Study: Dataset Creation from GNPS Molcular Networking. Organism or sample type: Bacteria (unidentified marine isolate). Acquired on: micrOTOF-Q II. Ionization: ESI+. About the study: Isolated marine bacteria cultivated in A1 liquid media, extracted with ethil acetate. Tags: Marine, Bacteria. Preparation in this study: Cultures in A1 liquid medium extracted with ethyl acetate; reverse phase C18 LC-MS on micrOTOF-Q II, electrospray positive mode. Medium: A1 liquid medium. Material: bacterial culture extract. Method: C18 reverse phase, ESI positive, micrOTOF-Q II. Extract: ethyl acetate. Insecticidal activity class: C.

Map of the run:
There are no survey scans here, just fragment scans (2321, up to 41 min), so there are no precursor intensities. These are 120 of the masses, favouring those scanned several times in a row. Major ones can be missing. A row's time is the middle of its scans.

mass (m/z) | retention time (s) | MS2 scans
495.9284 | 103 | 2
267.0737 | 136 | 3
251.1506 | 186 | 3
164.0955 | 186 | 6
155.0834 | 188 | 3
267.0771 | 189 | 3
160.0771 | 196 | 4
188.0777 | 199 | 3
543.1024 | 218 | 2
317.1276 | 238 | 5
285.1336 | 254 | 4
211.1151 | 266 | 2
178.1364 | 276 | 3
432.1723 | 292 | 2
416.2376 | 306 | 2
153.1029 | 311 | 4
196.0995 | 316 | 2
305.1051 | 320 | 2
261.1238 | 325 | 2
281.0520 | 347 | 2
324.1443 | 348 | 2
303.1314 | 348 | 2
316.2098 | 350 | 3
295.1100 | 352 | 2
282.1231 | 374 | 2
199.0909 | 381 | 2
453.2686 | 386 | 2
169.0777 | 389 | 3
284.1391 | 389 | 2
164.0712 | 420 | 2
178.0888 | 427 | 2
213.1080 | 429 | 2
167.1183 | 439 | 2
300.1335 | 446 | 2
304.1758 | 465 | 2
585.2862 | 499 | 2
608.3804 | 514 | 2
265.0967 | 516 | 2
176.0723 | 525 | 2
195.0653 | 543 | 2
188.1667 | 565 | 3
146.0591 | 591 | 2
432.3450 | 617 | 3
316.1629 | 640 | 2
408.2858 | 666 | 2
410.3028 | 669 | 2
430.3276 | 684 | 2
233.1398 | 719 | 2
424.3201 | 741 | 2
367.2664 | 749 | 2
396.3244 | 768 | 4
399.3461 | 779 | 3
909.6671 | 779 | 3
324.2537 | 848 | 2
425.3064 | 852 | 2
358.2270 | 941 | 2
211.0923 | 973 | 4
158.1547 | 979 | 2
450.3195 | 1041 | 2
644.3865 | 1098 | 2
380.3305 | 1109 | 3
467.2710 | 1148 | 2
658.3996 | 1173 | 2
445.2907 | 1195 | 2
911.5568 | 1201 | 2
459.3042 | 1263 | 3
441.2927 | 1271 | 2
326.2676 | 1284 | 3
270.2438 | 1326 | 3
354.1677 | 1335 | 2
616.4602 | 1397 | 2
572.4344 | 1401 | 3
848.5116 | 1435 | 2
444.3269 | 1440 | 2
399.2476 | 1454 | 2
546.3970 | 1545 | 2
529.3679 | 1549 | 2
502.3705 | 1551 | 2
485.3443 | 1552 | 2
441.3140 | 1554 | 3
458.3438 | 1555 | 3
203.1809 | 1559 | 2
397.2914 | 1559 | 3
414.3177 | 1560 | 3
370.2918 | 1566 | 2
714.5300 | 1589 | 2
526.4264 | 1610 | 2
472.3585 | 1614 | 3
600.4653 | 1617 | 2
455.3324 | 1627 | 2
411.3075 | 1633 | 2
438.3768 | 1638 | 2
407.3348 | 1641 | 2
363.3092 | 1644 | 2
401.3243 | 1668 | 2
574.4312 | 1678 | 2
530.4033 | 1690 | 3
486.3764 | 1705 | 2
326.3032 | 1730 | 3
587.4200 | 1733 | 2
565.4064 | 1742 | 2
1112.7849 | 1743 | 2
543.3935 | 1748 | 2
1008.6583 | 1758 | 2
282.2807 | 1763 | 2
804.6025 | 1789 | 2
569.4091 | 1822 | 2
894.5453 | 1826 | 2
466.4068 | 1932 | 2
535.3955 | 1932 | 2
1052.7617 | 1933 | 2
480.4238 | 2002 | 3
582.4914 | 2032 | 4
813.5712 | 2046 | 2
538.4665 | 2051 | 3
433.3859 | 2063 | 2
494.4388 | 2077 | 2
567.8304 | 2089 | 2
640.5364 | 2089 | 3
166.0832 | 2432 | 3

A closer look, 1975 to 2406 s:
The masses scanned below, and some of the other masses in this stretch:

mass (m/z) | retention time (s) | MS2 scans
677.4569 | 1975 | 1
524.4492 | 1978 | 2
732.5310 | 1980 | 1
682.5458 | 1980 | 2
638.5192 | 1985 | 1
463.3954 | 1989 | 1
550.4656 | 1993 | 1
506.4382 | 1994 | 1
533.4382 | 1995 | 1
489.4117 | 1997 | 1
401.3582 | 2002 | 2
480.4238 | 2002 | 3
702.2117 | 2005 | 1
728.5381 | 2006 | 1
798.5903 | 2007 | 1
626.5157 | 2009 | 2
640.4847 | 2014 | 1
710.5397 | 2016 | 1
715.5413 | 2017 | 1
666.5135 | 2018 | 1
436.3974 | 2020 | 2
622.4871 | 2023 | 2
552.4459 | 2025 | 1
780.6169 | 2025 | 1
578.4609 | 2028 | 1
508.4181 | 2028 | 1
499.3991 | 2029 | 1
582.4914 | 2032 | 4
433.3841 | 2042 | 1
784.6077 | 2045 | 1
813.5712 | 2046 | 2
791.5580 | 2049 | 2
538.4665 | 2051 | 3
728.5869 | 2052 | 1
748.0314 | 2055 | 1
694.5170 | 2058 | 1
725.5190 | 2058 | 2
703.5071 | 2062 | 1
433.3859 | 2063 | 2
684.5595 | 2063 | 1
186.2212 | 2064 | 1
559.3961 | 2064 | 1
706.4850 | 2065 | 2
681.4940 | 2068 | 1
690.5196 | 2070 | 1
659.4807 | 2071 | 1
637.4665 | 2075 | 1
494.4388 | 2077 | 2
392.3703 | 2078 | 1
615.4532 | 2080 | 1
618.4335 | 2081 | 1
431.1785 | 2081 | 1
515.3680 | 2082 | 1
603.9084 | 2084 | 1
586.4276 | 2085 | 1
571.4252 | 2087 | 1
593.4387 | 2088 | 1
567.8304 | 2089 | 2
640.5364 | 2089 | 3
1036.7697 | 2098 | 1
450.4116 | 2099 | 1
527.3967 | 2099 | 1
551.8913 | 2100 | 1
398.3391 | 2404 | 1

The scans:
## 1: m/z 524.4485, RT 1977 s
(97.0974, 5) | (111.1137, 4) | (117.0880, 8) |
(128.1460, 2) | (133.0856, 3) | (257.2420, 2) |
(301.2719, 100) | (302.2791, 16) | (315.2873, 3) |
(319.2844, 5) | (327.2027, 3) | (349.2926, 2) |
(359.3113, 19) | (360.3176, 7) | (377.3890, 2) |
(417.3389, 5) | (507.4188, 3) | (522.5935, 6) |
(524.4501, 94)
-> Ion formula probably C28H62NO7+. Some main peaks are unassigned, so the spectrum may be mixed.

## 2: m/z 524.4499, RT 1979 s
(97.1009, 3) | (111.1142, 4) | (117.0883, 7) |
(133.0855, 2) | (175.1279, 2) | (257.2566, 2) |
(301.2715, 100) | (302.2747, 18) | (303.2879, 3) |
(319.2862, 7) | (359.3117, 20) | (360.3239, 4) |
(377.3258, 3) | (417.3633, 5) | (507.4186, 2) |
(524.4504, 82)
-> Ion formula probably C28H62NO7+. Some main peaks are unassigned, so the spectrum may be mixed.

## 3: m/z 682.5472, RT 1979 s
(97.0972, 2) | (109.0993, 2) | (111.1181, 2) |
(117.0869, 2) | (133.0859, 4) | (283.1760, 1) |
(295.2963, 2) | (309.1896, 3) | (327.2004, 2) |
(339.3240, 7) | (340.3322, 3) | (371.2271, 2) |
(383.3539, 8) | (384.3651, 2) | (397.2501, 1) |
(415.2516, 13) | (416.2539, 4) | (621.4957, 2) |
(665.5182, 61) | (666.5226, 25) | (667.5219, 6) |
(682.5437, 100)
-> Ion C36H76NO10+, likely [M+NH4]+ of C36H72O10; structure open. Estimated probability 0.83.
Annotated peaks:
309.1896: C14H29O7+
339.3240: C22H43O2+
415.2516: C18H39O10+
665.5182: C36H73O10+ loss of NH3
682.5437: precursor
Structure candidates for C36H72O10 [M+NH4]+, most likely first:
CCCCCCCCC=CCCCCCCCCOCCOCCOCCOCCOCCOCCOCCOCCOCCO: 45%
CCCCCCCCCCCCCCCCCCCC(=O)OCCOCCOCCOCCOCCOCCOCCOCCO (in silico): 4%
none of these: 51%

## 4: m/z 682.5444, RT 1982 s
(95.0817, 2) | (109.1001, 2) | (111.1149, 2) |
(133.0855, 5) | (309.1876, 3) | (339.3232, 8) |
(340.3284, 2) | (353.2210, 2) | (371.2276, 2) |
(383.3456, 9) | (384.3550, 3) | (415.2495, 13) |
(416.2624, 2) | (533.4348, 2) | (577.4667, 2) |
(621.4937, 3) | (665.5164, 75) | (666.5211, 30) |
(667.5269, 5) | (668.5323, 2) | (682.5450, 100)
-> Ion C36H76NO10+, likely [M+NH4]+ of C36H72O10; structure open. Estimated probability 0.84.
Annotated peaks:
339.3232: C22H43O2+
415.2495: C18H39O10+
621.4937: C34H69O9+ loss of C2H7NO
665.5164: C36H73O10+ loss of NH3
682.5450: precursor
Structure candidates for C36H72O10 [M+NH4]+, most likely first:
CCCCCCCCC=CCCCCCCCCOCCOCCOCCOCCOCCOCCOCCOCCOCCO: 45%
CCCCCCCCCCCCCCCCCCCC(=O)OCCOCCOCCOCCOCCOCCOCCOCCO (in silico): 4%
none of these: 51%

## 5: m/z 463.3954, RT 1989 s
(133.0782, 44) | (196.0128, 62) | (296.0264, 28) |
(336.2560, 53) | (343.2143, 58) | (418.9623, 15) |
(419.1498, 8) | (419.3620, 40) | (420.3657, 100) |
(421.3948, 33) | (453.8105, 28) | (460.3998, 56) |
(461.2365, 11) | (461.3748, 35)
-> Ion formula probably C26H55O6+. Another ion of the same compound would help confirm this. Some main peaks are unassigned, so the spectrum may be mixed.

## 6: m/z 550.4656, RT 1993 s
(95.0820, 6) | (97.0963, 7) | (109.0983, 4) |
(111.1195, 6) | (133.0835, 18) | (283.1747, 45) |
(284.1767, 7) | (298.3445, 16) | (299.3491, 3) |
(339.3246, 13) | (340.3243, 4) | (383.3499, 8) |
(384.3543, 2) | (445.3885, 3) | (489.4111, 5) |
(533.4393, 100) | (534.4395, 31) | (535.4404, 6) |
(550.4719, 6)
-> Ion formula probably C30H64NO7+. Estimated probability 0.86.
Annotated peaks:
283.1747: C12H27O7+
298.3445: C20H44N+
489.4111: C28H57O6+ loss of C2H7NO
533.4393: C30H61O7+ loss of NH3
534.4395: C29H60NO7+ loss of CH4

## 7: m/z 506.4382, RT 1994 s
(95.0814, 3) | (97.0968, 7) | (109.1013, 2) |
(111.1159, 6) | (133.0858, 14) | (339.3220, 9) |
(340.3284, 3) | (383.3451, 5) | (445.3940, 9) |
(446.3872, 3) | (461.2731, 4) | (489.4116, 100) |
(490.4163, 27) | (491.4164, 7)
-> Tentatively CCCCCCCCC=CCCCCCCCCOCCOCCOCCOCCOCCO or a related isomer (C28H56O6, [M+NH4]+). Estimated probability 0.50. Likely class: Organooxygen compounds.
Annotated peaks:
111.1159: C8H15+
489.4116: C28H57O6+ loss of NH3

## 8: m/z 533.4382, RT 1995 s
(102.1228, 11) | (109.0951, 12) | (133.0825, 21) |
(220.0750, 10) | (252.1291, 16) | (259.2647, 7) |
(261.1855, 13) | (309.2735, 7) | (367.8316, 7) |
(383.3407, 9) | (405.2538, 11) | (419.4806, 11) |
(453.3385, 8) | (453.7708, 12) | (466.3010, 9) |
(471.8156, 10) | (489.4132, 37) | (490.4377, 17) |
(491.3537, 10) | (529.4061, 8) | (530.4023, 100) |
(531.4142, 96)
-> Ion formula probably C30H61O7+. Another ion of the same compound would help confirm this. Some main peaks are unassigned, so the spectrum may be mixed.

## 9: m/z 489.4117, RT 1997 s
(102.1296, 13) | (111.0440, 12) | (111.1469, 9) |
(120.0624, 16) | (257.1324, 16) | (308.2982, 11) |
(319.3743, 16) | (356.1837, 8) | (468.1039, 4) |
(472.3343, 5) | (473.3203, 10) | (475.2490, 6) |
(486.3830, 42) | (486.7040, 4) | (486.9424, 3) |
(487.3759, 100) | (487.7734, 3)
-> Appears at about the same time as scan 7, and together they fit one molecule, C28H56O6, as [M+NH4]+ there and [M+H]+ here. The ion is then C28H57O6+.

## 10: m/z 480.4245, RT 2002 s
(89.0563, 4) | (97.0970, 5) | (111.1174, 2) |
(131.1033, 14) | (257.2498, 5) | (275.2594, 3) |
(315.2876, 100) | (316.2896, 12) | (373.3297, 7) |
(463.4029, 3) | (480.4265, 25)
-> Ion formula probably C26H58NO6+. Some main peaks are unassigned, so the spectrum may be mixed.

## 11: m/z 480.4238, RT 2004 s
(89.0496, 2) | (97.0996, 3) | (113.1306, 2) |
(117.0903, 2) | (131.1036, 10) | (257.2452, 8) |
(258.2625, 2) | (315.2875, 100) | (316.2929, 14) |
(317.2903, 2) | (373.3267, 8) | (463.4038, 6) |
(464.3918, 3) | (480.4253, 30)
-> Ion formula probably C26H58NO6+. Some main peaks are unassigned, so the spectrum may be mixed.

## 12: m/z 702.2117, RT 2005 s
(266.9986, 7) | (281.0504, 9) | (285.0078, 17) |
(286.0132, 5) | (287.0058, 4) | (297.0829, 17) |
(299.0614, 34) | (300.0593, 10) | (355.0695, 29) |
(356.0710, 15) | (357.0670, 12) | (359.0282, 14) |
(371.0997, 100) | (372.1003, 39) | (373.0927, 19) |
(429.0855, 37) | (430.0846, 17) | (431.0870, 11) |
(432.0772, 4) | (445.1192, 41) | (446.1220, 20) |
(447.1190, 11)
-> Reads as siloxane background ion. Estimated probability 0.95.

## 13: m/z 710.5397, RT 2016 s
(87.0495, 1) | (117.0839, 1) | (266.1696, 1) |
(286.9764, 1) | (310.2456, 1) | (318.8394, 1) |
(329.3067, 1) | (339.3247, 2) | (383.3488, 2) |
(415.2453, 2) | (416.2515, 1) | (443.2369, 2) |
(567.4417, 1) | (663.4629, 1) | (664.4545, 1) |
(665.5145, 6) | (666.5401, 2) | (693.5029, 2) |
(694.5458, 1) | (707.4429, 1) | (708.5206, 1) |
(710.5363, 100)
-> Losses from the precursor: CH3NO to 665.5145. Candidate ion formulas, none certain: C44H72NO6+, score 0.25.

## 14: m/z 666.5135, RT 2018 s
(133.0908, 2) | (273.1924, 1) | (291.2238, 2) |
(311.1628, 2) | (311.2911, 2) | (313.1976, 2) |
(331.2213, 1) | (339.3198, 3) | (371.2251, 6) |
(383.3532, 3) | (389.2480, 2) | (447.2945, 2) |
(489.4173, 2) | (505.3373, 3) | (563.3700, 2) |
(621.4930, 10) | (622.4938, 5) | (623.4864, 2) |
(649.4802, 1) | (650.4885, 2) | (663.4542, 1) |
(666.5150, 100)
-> Losses from the precursor: NH3 to 649.4802, CH3NO to 621.4930.

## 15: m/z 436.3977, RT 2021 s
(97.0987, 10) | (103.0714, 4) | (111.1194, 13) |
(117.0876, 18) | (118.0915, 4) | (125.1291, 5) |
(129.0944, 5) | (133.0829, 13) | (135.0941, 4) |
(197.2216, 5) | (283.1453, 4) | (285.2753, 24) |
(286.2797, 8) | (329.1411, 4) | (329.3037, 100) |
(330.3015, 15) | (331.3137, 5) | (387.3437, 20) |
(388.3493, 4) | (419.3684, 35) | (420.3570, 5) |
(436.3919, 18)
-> Ion C24H54NO5+, likely [M+NH4]+ of C24H50O5; structure open. Some main peaks are unassigned, so the spectrum may be mixed.

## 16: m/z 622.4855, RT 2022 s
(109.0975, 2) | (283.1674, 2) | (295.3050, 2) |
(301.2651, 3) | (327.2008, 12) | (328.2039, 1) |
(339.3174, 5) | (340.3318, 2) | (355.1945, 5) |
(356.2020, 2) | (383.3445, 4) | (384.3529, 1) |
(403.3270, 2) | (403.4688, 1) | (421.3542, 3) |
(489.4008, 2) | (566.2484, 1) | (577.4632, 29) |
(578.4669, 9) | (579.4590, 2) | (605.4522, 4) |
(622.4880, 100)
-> Losses from the precursor: NH3 to 605.4522, CH3NO to 577.4632.

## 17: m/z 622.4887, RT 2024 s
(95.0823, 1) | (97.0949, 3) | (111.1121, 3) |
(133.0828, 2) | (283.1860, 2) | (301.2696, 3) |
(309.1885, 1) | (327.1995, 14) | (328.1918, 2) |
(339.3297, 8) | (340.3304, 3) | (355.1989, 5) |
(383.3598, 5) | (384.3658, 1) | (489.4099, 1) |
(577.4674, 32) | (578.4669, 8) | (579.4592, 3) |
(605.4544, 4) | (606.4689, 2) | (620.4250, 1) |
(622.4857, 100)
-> Losses from the precursor: NH3 to 605.4544, CH3NO to 577.4674.

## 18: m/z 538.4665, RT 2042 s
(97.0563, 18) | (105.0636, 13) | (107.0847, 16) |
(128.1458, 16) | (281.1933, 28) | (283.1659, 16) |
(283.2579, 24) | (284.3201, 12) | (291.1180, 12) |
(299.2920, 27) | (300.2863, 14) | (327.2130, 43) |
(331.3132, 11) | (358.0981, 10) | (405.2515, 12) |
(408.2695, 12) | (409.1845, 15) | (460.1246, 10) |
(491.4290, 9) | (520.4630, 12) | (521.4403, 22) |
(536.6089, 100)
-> Losses from the precursor: NH3 to 521.4403. Fragments with one fitting formula: 105.0636 C3H9N2O2+.

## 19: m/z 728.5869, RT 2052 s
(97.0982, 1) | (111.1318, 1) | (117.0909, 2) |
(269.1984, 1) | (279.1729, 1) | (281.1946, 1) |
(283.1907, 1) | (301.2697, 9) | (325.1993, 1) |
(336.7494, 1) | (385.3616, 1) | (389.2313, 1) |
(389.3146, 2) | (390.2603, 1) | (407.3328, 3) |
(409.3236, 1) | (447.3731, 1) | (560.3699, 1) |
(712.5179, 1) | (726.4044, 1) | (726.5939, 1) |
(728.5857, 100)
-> Candidate ion formulas, none certain: C45H78NO6+, score 0.24.

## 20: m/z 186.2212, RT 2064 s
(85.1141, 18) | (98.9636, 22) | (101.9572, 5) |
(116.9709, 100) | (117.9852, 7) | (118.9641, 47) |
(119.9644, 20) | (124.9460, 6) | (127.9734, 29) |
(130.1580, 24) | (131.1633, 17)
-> Ion formula probably C12H28N+. Some main peaks are unassigned, so the spectrum may be mixed.

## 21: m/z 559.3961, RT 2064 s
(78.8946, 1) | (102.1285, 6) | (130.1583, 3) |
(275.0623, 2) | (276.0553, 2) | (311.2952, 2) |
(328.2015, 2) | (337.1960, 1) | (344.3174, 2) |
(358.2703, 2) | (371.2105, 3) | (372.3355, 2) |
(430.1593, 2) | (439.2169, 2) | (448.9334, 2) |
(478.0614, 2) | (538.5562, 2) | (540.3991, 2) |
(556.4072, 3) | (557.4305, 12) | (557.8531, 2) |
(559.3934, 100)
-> Fragments with one fitting formula: 130.1583 C8H20N+, 102.1285 C6H16N+.

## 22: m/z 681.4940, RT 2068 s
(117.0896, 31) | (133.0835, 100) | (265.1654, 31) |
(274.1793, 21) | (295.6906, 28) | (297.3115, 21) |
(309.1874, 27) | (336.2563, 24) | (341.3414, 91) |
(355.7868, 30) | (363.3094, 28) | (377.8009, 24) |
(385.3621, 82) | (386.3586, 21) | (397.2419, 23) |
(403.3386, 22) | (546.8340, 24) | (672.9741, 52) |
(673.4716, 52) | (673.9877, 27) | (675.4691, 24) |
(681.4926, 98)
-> Candidate ion formulas, none certain: C39H69O9+, score 0.21.

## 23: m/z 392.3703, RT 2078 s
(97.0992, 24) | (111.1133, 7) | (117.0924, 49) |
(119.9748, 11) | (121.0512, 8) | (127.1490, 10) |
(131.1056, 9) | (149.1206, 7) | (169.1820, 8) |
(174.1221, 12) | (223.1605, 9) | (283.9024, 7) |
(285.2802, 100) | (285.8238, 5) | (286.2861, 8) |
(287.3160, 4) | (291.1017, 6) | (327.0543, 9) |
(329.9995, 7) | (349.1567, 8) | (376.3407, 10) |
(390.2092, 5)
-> Fragments with one fitting formula: 127.1490 C9H19+, 97.0992 C7H13+.

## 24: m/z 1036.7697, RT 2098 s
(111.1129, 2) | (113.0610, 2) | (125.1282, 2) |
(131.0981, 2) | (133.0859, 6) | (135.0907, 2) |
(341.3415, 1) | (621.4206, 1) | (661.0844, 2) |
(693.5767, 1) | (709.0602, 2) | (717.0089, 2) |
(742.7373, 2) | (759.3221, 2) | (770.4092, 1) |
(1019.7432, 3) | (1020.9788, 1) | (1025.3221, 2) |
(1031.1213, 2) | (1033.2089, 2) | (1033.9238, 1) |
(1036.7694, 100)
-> Losses from the precursor: NH3 to 1019.7432. Fragments with one fitting formula: 113.0610 C6H9O2+.

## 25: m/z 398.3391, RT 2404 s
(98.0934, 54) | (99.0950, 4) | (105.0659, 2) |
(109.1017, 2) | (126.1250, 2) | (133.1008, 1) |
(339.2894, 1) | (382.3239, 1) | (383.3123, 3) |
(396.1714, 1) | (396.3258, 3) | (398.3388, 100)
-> The ion is C27H44NO+.

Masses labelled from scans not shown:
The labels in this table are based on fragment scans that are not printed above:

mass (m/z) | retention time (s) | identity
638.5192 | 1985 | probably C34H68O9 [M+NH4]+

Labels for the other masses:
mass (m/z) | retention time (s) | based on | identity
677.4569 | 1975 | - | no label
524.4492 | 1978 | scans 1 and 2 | tentatively C28H62NO7+ (the spectrum may be mixed), in a PEG-type series, so probably a contaminant
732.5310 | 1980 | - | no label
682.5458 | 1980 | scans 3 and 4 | probably C36H72O10 [M+NH4]+
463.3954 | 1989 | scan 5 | tentatively C26H55O6+ (the spectrum may be mixed)
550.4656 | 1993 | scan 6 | tentatively C30H64NO7+
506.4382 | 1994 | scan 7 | tentatively CCCCCCCCC=CCCCCCCCCOCCOCCOCCOCCOCCO or an isomer, C28H56O6 [M+NH4]+, usually a lab contaminant
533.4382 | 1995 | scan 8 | tentatively C30H61O7+ (the spectrum may be mixed)
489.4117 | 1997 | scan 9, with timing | probably [M+H]+ of the molecule that gives 506.4382 (tentatively CCCCCCCCC=CCCCCCCCCOCCOCCOCCOCCOCCO or an isomer), usually a lab contaminant
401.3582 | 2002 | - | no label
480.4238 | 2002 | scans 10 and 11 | tentatively C26H58NO6+ (the spectrum may be mixed), in a PEG-type series, so probably a contaminant
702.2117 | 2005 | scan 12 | probably a siloxane background ion
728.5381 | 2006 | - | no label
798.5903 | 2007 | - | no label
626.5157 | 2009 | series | probably an ethoxylated polymer, in a series with steps of C2H4O
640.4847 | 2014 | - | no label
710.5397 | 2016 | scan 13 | no label
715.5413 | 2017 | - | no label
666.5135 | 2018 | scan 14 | no label
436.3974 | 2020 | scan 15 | probably C24H50O5 [M+NH4]+ (the spectrum may be mixed), in a PEG-type series, so probably a contaminant
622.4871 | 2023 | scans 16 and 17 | no label
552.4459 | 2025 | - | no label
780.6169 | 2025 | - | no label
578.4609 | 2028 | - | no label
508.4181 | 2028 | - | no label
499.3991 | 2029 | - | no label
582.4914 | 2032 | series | probably an ethoxylated polymer, in a series with steps of C2H4O
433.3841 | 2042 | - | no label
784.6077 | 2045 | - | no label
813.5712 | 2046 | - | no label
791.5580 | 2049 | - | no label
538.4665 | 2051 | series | probably an ethoxylated polymer, in a series with steps of C2H4O
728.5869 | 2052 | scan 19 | no label
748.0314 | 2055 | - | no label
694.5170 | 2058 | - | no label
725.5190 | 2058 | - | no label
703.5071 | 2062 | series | probably an ethoxylated polymer, in a series with steps of C2H4O
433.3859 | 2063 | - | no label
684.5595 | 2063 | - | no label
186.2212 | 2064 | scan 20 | tentatively C12H28N+ (the spectrum may be mixed)
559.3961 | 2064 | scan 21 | no label
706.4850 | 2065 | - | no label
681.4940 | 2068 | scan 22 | no label
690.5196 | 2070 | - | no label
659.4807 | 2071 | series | probably an ethoxylated polymer, in a series with steps of C2H4O
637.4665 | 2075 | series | probably an ethoxylated polymer, in a series with steps of C2H4O
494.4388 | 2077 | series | probably an ethoxylated polymer, in a series with steps of C2H4O
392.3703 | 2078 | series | probably an ethoxylated polymer, in a series with steps of C2H4O
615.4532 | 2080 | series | probably an ethoxylated polymer, in a series with steps of C2H4O
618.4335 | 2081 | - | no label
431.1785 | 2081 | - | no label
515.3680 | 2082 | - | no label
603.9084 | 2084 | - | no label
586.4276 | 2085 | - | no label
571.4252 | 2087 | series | probably an ethoxylated polymer, in a series with steps of C2H4O
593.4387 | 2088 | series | probably an ethoxylated polymer, in a series with steps of C2H4O
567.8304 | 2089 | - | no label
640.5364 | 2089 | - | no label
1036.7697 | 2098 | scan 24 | no label
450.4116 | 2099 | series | probably an ethoxylated polymer, in a series with steps of C2H4O
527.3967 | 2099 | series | probably an ethoxylated polymer, in a series with steps of C2H4O
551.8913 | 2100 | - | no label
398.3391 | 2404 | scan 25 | probably C27H44NO+

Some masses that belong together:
- At 1994 s, 2 masses probably come from one molecule, tentatively CCCCCCCCC=CCCCCCCCCOCCOCCOCCOCCOCCO or an isomer (C28H56O6), usually a lab contaminant: 506.4382 [M+NH4]+ and 489.4117 [M+H]+.